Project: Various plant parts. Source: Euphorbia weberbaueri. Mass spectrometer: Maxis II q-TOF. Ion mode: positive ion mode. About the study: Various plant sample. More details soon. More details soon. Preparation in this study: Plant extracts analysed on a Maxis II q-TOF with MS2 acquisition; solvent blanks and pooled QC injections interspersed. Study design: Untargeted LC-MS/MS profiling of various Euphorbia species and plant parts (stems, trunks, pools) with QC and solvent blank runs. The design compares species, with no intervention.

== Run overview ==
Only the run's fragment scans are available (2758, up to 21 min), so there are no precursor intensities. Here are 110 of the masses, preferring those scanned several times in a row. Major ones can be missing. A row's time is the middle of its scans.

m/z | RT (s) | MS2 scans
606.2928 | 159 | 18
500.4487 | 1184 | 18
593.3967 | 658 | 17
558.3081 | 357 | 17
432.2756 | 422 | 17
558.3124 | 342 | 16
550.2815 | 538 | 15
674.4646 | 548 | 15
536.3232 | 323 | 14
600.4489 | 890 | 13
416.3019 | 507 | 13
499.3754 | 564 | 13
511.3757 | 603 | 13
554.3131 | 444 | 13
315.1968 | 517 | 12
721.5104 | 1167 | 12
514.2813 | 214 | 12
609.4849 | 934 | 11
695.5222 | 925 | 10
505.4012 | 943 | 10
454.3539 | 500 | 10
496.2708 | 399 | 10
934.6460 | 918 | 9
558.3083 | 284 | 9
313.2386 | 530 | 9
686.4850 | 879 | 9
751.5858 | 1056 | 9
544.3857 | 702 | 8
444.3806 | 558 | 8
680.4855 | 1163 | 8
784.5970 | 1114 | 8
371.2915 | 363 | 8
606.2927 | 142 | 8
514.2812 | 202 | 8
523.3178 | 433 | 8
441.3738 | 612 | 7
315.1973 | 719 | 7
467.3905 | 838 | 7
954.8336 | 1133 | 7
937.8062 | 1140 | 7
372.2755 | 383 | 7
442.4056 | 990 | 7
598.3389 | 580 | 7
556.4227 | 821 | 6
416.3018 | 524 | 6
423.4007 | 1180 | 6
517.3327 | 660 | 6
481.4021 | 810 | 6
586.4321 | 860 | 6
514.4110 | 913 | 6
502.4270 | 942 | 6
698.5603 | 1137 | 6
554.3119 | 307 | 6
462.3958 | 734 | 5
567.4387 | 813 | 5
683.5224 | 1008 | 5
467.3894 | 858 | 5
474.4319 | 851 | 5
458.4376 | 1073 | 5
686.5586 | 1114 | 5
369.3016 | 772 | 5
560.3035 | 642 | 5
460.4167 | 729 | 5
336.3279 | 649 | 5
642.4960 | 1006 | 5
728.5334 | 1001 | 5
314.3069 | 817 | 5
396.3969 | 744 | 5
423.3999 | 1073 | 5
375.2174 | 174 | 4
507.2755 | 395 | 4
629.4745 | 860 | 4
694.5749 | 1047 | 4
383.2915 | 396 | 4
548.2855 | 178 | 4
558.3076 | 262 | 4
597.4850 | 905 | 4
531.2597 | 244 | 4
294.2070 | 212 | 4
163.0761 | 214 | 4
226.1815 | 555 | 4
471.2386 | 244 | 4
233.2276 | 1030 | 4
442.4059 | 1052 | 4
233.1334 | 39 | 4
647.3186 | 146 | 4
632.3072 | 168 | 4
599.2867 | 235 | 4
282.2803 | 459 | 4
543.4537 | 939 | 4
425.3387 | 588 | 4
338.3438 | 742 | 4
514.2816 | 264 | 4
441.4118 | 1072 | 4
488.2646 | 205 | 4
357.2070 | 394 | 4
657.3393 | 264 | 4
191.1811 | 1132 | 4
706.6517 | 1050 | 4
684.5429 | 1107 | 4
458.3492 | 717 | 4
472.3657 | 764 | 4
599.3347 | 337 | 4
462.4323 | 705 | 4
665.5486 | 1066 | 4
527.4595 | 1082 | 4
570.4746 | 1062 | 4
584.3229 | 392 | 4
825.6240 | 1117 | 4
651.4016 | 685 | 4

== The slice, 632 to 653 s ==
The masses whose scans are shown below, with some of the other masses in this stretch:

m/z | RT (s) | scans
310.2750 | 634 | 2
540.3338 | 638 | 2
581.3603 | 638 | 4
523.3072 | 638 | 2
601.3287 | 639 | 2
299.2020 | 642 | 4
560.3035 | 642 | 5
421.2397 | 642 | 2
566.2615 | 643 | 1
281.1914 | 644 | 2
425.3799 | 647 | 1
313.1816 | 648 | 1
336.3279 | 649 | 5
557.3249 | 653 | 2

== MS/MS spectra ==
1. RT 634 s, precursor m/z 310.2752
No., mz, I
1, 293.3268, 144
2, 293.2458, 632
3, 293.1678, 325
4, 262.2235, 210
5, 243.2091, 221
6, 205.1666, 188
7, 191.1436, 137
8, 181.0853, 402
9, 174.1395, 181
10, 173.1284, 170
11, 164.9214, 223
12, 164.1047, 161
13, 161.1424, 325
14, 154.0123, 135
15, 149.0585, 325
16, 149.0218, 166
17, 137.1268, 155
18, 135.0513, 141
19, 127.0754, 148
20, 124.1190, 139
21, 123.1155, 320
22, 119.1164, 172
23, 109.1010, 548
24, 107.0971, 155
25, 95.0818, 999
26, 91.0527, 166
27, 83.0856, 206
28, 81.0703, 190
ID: Ion formula probably C19H36NO2+.

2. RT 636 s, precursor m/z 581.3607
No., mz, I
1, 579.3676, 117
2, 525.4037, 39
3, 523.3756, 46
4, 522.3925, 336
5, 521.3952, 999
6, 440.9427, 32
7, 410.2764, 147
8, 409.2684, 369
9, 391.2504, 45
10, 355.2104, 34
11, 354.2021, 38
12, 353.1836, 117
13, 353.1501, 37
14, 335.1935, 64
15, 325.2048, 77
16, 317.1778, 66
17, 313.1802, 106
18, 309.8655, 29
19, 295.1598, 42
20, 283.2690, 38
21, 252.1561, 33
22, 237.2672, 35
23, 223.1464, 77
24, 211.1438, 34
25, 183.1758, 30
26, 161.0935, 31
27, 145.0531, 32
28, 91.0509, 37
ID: Ion formula probably C34H49N2O6+. Another ion of the same compound would help confirm this. Some main peaks are unassigned, so the spectrum may be mixed.

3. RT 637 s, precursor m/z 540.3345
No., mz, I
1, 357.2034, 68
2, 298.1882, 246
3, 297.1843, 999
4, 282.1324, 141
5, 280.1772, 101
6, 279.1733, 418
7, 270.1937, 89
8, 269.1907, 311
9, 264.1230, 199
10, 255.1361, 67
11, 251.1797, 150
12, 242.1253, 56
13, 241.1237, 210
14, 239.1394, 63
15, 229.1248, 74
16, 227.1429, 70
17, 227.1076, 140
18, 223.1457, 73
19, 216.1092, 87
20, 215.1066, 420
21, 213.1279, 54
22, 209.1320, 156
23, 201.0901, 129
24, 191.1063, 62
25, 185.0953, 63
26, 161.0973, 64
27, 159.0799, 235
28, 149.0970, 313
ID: Ion formula probably C32H46NO6+. A better scan would help confirm this.
Peak assignments:
149.0970 C10H13O+
159.0799 C11H11O+
161.0973 C11H13O+
185.0953 C13H13O+
191.1063 C12H15O2+
201.0901 C13H13O2+
209.1320 C16H17+
213.1279 C15H17O+
215.1066 C14H15O2+
223.1457 C17H19+
227.1076 C15H15O2+
227.1429 C16H19O+
241.1237 C16H17O2+
251.1797 C19H23+
255.1361 C17H19O2+
264.1230 C14H18NO4+
269.1907 C19H25O+
279.1733 C20H23O+
282.1324 C14H20NO5+
297.1843 C20H25O2+
357.2034 C22H29O4+ (loss of C10H17NO2)

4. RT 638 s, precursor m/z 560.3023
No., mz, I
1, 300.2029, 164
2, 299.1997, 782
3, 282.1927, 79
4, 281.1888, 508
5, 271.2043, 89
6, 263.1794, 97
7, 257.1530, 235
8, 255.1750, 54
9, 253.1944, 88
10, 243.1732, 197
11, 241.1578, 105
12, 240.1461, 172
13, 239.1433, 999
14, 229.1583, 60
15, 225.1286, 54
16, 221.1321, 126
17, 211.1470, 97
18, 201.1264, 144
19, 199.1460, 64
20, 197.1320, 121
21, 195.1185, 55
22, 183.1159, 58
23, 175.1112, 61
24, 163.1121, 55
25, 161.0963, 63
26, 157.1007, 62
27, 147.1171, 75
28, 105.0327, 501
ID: Likely formula C34H38O6 ([M+NH4]+, ion C34H42NO6+).
Peak assignments:
105.0327 C7H5O+
147.1171 C11H15+
157.1007 C12H13+
161.0963 C11H13O+
163.1121 C11H15O+
175.1112 C12H15O+
183.1159 C14H15+
195.1185 C15H15+
197.1320 C15H17+
199.1460 C15H19+
201.1264 C14H17O+
211.1470 C16H19+
221.1321 C17H17+
225.1286 C16H17O+
229.1583 C16H21O+
239.1433 C17H19O+
241.1578 C17H21O+
243.1732 C17H23O+
253.1944 C19H25+
255.1750 C18H23O+
257.1530 C17H21O2+
263.1794 C20H23+
271.2043 C19H27O+
281.1888 C20H25O+
299.1997 C20H27O2+

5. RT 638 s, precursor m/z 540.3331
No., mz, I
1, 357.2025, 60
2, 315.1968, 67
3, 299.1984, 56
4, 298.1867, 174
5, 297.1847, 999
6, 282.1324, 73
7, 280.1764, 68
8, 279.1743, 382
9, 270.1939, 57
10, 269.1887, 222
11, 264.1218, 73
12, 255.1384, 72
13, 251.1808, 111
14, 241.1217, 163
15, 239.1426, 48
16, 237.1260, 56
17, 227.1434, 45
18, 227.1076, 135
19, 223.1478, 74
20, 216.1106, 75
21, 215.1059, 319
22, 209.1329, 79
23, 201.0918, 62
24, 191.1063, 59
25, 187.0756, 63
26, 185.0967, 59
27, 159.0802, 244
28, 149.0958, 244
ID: Likely formula C32H42O6 ([M+NH4]+, ion C32H46NO6+). A better scan would help confirm this.
Peak assignments:
149.0958 C10H13O+
159.0802 C11H11O+
185.0967 C13H13O+
187.0756 C12H11O2+
191.1063 C12H15O2+
201.0918 C13H13O2+
209.1329 C16H17+
215.1059 C14H15O2+
223.1478 C17H19+
227.1076 C15H15O2+
227.1434 C16H19O+
237.1260 C17H17O+
239.1426 C17H19O+
241.1217 C16H17O2+
251.1808 C19H23+
255.1384 C17H19O2+
264.1218 C14H18NO4+
269.1887 C19H25O+
279.1743 C20H23O+
282.1324 C14H20NO5+
297.1847 C20H25O2+
299.1984 C20H27O2+
315.1968 C20H27O3+
357.2025 C22H29O4+ (loss of C10H17NO2)

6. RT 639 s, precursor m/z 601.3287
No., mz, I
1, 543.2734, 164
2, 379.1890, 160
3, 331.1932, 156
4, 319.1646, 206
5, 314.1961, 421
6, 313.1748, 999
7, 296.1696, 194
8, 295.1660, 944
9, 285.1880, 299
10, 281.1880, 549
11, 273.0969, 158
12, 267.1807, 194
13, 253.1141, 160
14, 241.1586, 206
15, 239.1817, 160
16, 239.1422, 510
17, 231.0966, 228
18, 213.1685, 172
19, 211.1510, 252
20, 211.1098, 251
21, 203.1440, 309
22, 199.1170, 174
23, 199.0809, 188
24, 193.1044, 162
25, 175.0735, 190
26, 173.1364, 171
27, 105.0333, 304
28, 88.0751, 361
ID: Composition C36H45N2O6+; not identified further. Another ion of the same compound would help confirm this.
Peak assignments:
88.0751 C4H10NO+
105.0333 C7H5O+
175.0735 C11H11O2+
193.1044 C8H17O5+
203.1440 C14H19O+
231.0966 C9H15N2O5+
239.1422 C17H19O+
239.1817 C18H23+
241.1586 C17H21O+
267.1807 C12H27O6+
313.1748 C15H25N2O5+
314.1961 C16H28NO5+
319.1646 C17H23N2O4+
543.2734 C34H39O6+ (loss of C2H6N2)

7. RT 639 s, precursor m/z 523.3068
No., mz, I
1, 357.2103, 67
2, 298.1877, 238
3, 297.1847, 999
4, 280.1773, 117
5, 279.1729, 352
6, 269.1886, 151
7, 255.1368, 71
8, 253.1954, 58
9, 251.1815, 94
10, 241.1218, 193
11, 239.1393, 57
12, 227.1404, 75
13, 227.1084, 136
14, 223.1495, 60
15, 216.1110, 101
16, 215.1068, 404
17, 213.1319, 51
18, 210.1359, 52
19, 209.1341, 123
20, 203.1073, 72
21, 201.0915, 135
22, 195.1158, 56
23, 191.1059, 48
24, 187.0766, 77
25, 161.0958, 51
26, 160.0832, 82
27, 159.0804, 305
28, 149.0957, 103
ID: Appears at about the same time as scan 5, and together they fit one molecule, C32H42O6, as [M+NH4]+ there and [M+H]+ here. So this ion is probably C32H43O6+.
Peak assignments:
149.0957 C10H13O+
159.0804 C11H11O+
161.0958 C11H13O+
187.0766 C12H11O2+
191.1059 C12H15O2+
195.1158 C15H15+
201.0915 C13H13O2+
203.1073 C13H15O2+
209.1341 C16H17+
215.1068 C14H15O2+
223.1495 C17H19+
227.1084 C15H15O2+
227.1404 C16H19O+
241.1218 C16H17O2+
251.1815 C19H23+
253.1954 C19H25+
255.1368 C17H19O2+
269.1886 C19H25O+
279.1729 C20H23O+
297.1847 C20H25O2+

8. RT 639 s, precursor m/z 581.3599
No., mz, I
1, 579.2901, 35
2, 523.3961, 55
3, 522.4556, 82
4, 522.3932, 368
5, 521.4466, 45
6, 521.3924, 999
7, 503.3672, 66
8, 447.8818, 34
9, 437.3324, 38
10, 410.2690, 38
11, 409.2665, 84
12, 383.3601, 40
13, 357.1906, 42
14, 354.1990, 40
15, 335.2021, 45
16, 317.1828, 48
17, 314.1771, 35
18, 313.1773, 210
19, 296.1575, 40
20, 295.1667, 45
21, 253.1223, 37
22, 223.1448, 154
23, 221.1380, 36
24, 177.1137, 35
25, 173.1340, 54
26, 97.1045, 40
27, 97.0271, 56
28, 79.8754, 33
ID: Ion formula probably C34H49N2O6+. Another ion of the same compound would help confirm this. Some main peaks are unassigned, so the spectrum may be mixed.

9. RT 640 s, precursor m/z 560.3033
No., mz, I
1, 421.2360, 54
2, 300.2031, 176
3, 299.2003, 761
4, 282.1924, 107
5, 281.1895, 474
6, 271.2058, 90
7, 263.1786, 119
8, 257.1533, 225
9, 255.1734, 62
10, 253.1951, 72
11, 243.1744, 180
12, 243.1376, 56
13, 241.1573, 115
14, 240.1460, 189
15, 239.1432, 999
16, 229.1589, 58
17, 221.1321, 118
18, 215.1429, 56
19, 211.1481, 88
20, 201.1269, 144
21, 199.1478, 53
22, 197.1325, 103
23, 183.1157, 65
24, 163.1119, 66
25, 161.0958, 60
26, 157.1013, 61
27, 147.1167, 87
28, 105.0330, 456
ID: Likely formula C34H38O6 ([M+NH4]+, ion C34H42NO6+).
Peak assignments:
105.0330 C7H5O+
147.1167 C11H15+
157.1013 C12H13+
161.0958 C11H13O+
163.1119 C11H15O+
183.1157 C14H15+
197.1325 C15H17+
199.1478 C15H19+
201.1269 C14H17O+
211.1481 C16H19+
215.1429 C15H19O+
221.1321 C17H17+
229.1589 C16H21O+
239.1432 C17H19O+
241.1573 C17H21O+
243.1376 C16H19O2+
243.1744 C17H23O+
253.1951 C19H25+
255.1734 C18H23O+
257.1533 C17H21O2+
263.1786 C20H23+
271.2058 C19H27O+
281.1895 C20H25O+
299.2003 C20H27O2+
421.2360 C27H33O4+ (loss of C7H9NO2)

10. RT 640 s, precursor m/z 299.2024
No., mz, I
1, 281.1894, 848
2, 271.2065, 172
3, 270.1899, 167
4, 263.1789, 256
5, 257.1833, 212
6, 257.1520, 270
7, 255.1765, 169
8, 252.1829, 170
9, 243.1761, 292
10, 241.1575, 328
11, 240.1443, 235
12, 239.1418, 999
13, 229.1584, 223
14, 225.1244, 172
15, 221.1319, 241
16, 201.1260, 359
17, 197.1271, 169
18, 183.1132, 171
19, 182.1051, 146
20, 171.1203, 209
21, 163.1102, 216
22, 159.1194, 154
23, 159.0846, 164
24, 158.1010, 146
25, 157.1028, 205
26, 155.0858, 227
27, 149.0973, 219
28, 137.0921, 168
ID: Mass differences fit H2O to 281.1894, CO to 271.2065, 2 H2O to 263.1789. Ranked ion formulas (unconfirmed): C20H27O2+ 0.81. Assuming C20H27O2+: fragments: 281.1894 C20H25O+, 271.2065 C19H27O+, 263.1789 C20H23+, 257.1520 C17H21O2+, 255.1765 C18H23O+, 243.1761 C17H23O+, 241.1575 C17H21O+, 239.1418 C17H19O+, 229.1584 C16H21O+, 225.1244 C16H17O+, 221.1319 C17H17+, 201.1260 C14H17O+, 163.1102 C11H15O+, 155.0858 C12H11+, 149.0973 C10H13O+. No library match.

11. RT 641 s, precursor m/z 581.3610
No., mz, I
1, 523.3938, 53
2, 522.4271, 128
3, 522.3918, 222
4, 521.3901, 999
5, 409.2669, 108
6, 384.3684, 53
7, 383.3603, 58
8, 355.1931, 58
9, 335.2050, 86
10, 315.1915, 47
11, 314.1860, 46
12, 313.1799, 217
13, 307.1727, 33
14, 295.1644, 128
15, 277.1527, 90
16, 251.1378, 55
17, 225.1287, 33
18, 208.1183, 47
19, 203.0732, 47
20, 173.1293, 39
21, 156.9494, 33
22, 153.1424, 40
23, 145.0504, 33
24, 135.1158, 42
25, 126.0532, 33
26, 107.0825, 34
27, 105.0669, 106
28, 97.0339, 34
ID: Ion formula probably C34H49N2O6+. Another ion of the same compound would help confirm this. Some main peaks are unassigned, so the spectrum may be mixed.

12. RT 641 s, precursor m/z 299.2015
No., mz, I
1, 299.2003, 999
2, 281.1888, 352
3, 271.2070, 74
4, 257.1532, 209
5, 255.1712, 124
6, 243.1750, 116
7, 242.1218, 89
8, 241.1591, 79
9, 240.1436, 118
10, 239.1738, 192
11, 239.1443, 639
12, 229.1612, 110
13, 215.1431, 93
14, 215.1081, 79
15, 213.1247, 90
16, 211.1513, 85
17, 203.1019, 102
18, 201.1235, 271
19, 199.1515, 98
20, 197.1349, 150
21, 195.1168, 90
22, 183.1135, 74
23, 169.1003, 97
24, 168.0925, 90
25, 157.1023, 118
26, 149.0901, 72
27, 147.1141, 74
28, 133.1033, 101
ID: Ion formula probably C20H27O2+.
Peak assignments:
157.1023 C12H13+ (loss of C8H14O2)
169.1003 C13H13+ (loss of C7H14O2)
195.1168 C15H15+ (loss of C5H12O2)
213.1247 C15H17O+ (loss of C5H10O)
215.1081 C14H15O2+ (loss of C6H12)
215.1431 C15H19O+ (loss of C5H8O)
239.1443 C17H19O+ (loss of C3H8O)
241.1591 C17H21O+ (loss of C3H6O)
243.1750 C17H23O+ (loss of C3H4O)
255.1712 C18H23O+ (loss of C2H4O)
257.1532 C17H21O2+ (loss of C3H6)
271.2070 C19H27O+ (loss of CO)
281.1888 C20H25O+ (loss of H2O)

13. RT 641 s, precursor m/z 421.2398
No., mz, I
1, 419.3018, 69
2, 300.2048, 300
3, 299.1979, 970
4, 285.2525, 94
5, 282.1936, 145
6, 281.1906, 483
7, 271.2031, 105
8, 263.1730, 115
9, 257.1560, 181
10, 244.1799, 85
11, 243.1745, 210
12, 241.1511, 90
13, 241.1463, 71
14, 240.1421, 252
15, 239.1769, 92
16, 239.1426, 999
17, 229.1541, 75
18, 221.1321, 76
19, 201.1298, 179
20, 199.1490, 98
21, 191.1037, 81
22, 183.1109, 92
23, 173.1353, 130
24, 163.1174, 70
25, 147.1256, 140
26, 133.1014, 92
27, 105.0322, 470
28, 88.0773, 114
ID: By mass alone: 147.1256 C5H15N4O+, 88.0773 C4H10NO+. Formula: undetermined. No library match.

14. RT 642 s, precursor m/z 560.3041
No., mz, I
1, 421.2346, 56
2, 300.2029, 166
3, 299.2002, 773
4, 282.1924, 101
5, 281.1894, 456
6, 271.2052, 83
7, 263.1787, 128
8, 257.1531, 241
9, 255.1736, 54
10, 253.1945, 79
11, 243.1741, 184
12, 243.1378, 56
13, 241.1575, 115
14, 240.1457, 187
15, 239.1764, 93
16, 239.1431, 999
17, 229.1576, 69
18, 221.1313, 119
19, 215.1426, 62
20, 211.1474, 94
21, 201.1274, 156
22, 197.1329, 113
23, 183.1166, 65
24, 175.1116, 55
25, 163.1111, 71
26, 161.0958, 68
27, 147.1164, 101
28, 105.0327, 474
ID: Likely formula C34H38O6 ([M+NH4]+, ion C34H42NO6+).
Peak assignments:
105.0327 C7H5O+
147.1164 C11H15+
161.0958 C11H13O+
163.1111 C11H15O+
175.1116 C12H15O+
183.1166 C14H15+
197.1329 C15H17+
201.1274 C14H17O+
211.1474 C16H19+
215.1426 C15H19O+
221.1313 C17H17+
229.1576 C16H21O+
239.1431 C17H19O+
239.1764 C18H23+
241.1575 C17H21O+
243.1378 C16H19O2+
243.1741 C17H23O+
253.1945 C19H25+
255.1736 C18H23O+
257.1531 C17H21O2+
263.1787 C20H23+
271.2052 C19H27O+
281.1894 C20H25O+
299.2002 C20H27O2+
421.2346 C27H33O4+ (loss of C7H9NO2)

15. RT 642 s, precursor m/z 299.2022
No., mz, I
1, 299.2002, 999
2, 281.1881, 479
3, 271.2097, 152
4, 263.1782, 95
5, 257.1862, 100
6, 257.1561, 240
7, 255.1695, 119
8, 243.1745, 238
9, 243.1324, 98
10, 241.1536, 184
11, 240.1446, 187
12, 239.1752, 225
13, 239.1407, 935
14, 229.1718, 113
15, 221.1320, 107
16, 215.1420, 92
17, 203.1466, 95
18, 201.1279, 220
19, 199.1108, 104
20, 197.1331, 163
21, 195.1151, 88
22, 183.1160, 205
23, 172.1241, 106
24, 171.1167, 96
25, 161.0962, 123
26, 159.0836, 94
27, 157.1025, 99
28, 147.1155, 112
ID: Ion formula probably C20H27O2+.
Peak assignments:
147.1155 C11H15+ (loss of C9H12O2)
157.1025 C12H13+ (loss of C8H14O2)
161.0962 C11H13O+ (loss of C9H14O)
171.1167 C13H15+ (loss of C7H12O2)
183.1160 C14H15+ (loss of C6H12O2)
195.1151 C15H15+ (loss of C5H12O2)
197.1331 C15H17+ (loss of C5H10O2)
199.1108 C14H15O+ (loss of C6H12O)
201.1279 C14H17O+ (loss of C6H10O)
215.1420 C15H19O+ (loss of C5H8O)
221.1320 C17H17+
239.1407 C17H19O+ (loss of C3H8O)
243.1745 C17H23O+ (loss of C3H4O)
257.1561 C17H21O2+ (loss of C3H6)
263.1782 C20H23+ (loss of 2 H2O)
281.1881 C20H25O+ (loss of H2O)
299.2002 C20H27O2+ (precursor)

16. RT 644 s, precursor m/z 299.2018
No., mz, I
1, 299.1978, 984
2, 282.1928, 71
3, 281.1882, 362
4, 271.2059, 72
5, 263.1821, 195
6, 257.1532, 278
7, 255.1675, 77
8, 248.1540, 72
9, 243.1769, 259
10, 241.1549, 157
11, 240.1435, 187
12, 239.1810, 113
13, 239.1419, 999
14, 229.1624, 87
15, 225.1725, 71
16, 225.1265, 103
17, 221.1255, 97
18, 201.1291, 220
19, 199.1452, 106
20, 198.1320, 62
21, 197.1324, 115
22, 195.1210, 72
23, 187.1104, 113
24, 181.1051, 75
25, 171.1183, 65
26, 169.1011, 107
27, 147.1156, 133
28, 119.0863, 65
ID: Ion formula probably C20H27O2+.
Peak assignments:
119.0863 C9H11+ (loss of C11H16O2)
147.1156 C11H15+ (loss of C9H12O2)
169.1011 C13H13+ (loss of C7H14O2)
171.1183 C13H15+ (loss of C7H12O2)
187.1104 C13H15O+ (loss of C7H12O)
197.1324 C15H17+ (loss of C5H10O2)
201.1291 C14H17O+ (loss of C6H10O)
225.1265 C16H17O+ (loss of C4H10O)
239.1419 C17H19O+ (loss of C3H8O)
239.1810 C18H23+ (loss of C2H4O2)
257.1532 C17H21O2+ (loss of C3H6)
271.2059 C19H27O+ (loss of CO)
281.1882 C20H25O+ (loss of H2O)
299.1978 C20H27O2+ (precursor)

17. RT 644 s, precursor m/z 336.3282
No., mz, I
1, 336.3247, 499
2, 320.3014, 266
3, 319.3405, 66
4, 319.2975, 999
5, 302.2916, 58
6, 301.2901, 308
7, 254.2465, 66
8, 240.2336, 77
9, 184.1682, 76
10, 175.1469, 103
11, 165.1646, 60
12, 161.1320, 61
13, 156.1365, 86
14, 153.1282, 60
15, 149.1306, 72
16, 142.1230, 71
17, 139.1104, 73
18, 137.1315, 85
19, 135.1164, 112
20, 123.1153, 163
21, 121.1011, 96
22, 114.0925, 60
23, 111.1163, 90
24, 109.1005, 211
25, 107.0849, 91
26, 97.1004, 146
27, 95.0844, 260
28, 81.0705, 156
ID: Ion formula probably C22H42NO+.
Peak assignments:
81.0705 C6H9+
95.0844 C7H11+
97.1004 C7H13+
107.0849 C8H11+
109.1005 C8H13+
111.1163 C8H15+
114.0925 C6H12NO+
121.1011 C9H13+
123.1153 C9H15+
135.1164 C10H15+
137.1315 C10H17+ (loss of C12H25NO)
139.1104 C9H15O+ (loss of C13H27N)
142.1230 C8H16NO+ (loss of C14H26)
149.1306 C11H17+ (loss of C11H25NO)
153.1282 C10H17O+ (loss of C12H25N)
156.1365 C9H18NO+ (loss of C13H24)
161.1320 C12H17+
165.1646 C12H21+ (loss of C10H21NO)
175.1469 C13H19+
184.1682 C11H22NO+ (loss of C11H20)
240.2336 C15H30NO+ (loss of C7H12)
254.2465 C16H32NO+ (loss of C6H10)
301.2901 C22H37+ (loss of H2O + NH3)
319.2975 C22H39O+ (loss of NH3)
336.3247 C22H42NO+ (precursor)

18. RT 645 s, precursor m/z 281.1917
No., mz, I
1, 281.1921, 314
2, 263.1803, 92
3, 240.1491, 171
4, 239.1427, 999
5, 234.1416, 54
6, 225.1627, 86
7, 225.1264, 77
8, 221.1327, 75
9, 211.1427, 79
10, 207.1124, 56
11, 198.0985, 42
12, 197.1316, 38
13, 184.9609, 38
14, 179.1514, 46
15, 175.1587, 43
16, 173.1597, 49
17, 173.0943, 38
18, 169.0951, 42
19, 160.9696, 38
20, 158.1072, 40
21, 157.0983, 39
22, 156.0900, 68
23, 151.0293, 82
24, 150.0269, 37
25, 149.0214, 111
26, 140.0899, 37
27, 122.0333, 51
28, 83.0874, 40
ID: Ion formula probably C20H25O+. A better scan would help confirm this.
Peak assignments:
221.1327 C17H17+ (loss of C3H8O)
225.1264 C16H17O+ (loss of C4H8)
225.1627 C17H21+ (loss of C3H4O)
239.1427 C17H19O+ (loss of C3H6)
263.1803 C20H23+ (loss of H2O)
281.1921 C20H25O+ (precursor)

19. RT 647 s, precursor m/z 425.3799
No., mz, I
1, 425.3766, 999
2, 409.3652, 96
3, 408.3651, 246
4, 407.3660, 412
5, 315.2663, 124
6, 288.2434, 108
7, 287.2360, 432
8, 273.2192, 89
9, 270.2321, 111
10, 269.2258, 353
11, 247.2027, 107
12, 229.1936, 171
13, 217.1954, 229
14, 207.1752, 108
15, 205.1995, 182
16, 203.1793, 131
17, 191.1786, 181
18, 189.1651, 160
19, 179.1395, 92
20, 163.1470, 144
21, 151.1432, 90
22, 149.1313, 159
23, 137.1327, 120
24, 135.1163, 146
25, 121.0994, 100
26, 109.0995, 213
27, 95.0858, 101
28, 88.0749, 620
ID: Composition C30H49O+; not identified further. A better scan would help confirm this.
Peak assignments:
95.0858 C7H11+
109.0995 C8H13+
121.0994 C9H13+
135.1163 C10H15+
137.1327 C10H17+
149.1313 C11H17+
163.1470 C12H19+
189.1651 C14H21+
191.1786 C14H23+
203.1793 C15H23+
207.1752 C14H23O+
217.1954 C16H25+
229.1936 C17H25+ (loss of C13H24O)
247.2027 C17H27O+ (loss of C13H22)
269.2258 C20H29+ (loss of C10H20O)
273.2192 C19H29O+ (loss of C11H20)
287.2360 C20H31O+ (loss of C10H18)
315.2663 C22H35O+ (loss of C8H14)
407.3660 C30H47+ (loss of H2O)
425.3766 C30H49O+ (precursor)
Ranked candidates:
Protopanaxadiol, CC(C)=CCCC(C)(O)C1CCC2(C)C1C(O)CC1C3(C)CCC(O)C(C)(C)C3CCC12C as [M+H-2H2O]+, p=0.09
CC(C)C(=O)CCC(C)C1CCC2(C)C3=C(CCC12C)C1(C)CCC(O)C(C)(C)C1CC3 as [M+H-H2O]+, p=0.05
Faradiol, CC1=CCC2(C)C(O)CC3(C)C(CCC4C5(C)CCC(O)C(C)(C)C5CCC43C)C2C1C as [M+H-H2O]+, p=0.03
none of these, p=0.83

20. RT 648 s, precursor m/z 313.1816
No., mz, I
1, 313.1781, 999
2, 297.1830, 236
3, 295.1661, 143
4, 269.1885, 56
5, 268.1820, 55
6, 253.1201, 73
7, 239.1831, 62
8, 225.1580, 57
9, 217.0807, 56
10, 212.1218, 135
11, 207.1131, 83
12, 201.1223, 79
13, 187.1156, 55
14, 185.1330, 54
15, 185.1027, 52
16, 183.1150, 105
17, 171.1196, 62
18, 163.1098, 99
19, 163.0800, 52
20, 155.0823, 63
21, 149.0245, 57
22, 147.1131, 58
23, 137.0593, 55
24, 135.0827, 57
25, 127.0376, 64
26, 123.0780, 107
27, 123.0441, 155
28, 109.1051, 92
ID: Ion formula probably C20H25O3+.

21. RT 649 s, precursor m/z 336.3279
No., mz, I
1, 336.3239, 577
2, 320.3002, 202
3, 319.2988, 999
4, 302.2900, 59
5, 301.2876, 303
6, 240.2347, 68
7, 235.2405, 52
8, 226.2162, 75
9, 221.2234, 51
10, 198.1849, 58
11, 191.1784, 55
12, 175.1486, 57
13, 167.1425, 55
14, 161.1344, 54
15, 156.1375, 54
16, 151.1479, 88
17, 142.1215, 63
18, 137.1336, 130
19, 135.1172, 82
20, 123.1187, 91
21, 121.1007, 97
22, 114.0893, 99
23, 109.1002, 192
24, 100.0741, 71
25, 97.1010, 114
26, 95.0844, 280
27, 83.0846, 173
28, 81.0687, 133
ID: Ion formula probably C22H42NO+.
Peak assignments:
81.0687 C6H9+
83.0846 C6H11+
95.0844 C7H11+
97.1010 C7H13+
100.0741 C5H10NO+
109.1002 C8H13+
114.0893 C6H12NO+
121.1007 C9H13+
135.1172 C10H15+
137.1336 C10H17+ (loss of C12H25NO)
142.1215 C8H16NO+ (loss of C14H26)
151.1479 C11H19+ (loss of C11H23NO)
156.1375 C9H18NO+ (loss of C13H24)
167.1425 C11H19O+ (loss of C11H23N)
175.1486 C13H19+
191.1784 C14H23+ (loss of C8H19NO)
198.1849 C12H24NO+ (loss of C10H18)
221.2234 C16H29+ (loss of C6H13NO)
226.2162 C14H28NO+ (loss of C8H14)
235.2405 C17H31+ (loss of C5H11NO)
301.2876 C22H37+ (loss of H2O + NH3)
319.2988 C22H39O+ (loss of NH3)
336.3239 C22H42NO+ (precursor)

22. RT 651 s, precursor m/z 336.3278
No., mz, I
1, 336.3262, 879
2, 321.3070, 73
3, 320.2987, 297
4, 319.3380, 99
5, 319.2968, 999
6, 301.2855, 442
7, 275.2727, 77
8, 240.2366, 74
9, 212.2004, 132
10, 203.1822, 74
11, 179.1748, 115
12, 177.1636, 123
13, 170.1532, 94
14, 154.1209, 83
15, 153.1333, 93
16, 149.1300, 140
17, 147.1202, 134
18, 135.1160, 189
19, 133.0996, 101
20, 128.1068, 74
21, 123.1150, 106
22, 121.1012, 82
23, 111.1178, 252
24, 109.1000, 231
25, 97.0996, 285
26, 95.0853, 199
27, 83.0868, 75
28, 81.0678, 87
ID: A weak lead: FA 22:2 amide, C22H41NO, [M+H]+.
Peak assignments:
83.0868 C6H11+
95.0853 C7H11+
97.0996 C7H13+
109.1000 C8H13+
111.1178 C8H15+
121.1012 C9H13+
123.1150 C9H15+
128.1068 C7H14NO+
133.0996 C10H13+
135.1160 C10H15+
154.1209 C9H16NO+ (loss of C13H26)
170.1532 C10H20NO+ (loss of C12H22)
177.1636 C13H21+ (loss of C9H21NO)
212.2004 C13H26NO+ (loss of C9H16)
275.2727 C20H35+ (loss of C2H7NO)
301.2855 C22H37+ (loss of H2O + NH3)
319.2968 C22H39O+ (loss of NH3)
336.3262 C22H42NO+ (precursor)

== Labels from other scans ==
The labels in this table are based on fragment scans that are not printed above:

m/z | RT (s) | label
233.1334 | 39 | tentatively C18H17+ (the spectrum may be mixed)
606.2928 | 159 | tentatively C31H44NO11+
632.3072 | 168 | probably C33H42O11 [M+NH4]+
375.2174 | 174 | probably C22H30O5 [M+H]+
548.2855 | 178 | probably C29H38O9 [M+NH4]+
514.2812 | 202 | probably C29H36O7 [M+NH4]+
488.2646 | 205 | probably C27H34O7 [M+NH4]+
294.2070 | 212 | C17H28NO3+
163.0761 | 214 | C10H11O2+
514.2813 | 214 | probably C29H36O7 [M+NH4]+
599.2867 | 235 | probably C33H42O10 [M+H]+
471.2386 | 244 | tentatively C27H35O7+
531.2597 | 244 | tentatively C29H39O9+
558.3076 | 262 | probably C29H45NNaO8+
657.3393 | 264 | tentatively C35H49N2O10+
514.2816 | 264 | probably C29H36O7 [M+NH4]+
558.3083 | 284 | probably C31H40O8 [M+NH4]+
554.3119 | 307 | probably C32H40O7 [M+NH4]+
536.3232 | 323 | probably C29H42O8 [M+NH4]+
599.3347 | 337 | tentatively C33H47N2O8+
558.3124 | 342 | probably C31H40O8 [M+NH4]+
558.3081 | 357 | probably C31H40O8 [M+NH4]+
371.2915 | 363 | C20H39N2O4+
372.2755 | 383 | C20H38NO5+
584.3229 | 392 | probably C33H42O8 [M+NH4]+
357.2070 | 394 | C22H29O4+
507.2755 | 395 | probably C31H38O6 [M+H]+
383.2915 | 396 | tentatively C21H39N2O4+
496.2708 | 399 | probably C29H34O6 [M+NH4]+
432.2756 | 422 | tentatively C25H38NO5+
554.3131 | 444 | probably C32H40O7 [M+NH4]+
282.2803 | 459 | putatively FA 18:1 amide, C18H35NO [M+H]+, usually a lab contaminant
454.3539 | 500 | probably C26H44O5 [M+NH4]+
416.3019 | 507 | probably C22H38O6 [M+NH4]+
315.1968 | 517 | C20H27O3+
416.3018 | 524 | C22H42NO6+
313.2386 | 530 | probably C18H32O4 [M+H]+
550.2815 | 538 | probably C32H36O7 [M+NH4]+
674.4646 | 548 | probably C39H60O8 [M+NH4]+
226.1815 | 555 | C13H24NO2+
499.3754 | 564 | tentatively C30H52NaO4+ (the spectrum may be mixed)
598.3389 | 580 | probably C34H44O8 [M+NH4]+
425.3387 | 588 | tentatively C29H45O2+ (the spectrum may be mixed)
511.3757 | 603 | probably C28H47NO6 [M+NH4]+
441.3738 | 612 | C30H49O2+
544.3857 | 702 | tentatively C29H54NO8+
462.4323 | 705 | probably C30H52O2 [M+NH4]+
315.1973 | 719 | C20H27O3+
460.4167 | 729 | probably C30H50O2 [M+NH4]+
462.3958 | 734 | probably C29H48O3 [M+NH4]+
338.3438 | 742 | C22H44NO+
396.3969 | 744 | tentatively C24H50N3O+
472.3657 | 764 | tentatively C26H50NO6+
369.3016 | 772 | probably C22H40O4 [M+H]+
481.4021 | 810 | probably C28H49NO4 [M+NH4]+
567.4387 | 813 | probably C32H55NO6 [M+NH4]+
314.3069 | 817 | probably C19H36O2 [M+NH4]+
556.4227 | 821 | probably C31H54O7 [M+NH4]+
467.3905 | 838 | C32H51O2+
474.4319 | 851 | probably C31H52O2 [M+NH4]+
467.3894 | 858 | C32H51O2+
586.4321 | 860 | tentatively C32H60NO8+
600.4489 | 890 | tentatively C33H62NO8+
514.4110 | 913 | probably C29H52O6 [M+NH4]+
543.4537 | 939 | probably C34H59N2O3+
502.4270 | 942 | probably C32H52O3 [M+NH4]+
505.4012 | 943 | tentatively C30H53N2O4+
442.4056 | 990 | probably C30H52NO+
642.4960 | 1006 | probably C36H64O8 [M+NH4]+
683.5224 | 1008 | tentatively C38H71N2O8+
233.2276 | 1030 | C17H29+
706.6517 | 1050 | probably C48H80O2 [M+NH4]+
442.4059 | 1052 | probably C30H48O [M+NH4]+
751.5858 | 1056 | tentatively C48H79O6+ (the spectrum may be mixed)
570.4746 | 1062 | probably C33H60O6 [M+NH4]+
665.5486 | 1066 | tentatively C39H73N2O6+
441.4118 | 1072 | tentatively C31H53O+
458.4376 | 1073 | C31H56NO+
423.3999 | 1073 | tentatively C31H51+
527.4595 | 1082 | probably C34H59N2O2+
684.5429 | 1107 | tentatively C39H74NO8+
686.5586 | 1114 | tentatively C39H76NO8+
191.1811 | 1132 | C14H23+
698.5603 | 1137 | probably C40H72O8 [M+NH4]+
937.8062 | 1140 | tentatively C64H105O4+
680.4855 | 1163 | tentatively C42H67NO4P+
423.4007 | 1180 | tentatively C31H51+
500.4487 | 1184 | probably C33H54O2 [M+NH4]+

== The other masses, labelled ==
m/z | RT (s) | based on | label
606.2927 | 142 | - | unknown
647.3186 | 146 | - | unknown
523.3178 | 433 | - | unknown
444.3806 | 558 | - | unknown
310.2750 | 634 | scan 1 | tentatively C19H36NO2+
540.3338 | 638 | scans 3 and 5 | probably C32H42O6 [M+NH4]+
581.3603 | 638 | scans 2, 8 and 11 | tentatively C34H49N2O6+ (the spectrum may be mixed)
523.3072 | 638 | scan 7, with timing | probably [M+H]+ of the molecule that gives 540.3338 (C32H42O6)
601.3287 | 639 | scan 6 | probably C36H45N2O6+
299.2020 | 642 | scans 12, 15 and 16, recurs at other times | tentatively C20H27O2+ (perhaps background, or a peak's tail)
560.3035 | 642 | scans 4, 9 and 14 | probably C34H38O6 [M+NH4]+
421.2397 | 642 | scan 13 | unknown
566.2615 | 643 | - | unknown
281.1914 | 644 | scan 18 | tentatively C20H25O+
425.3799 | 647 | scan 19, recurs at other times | probably C30H49O+ (perhaps background, or a peak's tail)
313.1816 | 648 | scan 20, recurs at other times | tentatively C20H25O3+ (perhaps background, or a peak's tail)
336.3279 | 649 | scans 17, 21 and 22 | tentatively FA 22:2 amide, C22H41NO [M+H]+, usually a lab contaminant
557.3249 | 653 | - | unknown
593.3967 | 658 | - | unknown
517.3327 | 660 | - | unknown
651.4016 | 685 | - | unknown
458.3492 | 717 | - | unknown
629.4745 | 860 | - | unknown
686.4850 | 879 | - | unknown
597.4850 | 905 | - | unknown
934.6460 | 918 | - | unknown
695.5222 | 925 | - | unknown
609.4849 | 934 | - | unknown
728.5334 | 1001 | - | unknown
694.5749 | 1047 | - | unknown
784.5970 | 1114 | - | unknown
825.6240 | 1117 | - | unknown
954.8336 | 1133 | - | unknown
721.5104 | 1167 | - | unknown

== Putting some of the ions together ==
- At 638 s, 2 masses probably come from one molecule, C32H42O6: 540.3338 [M+NH4]+ and 523.3072 [M+H]+.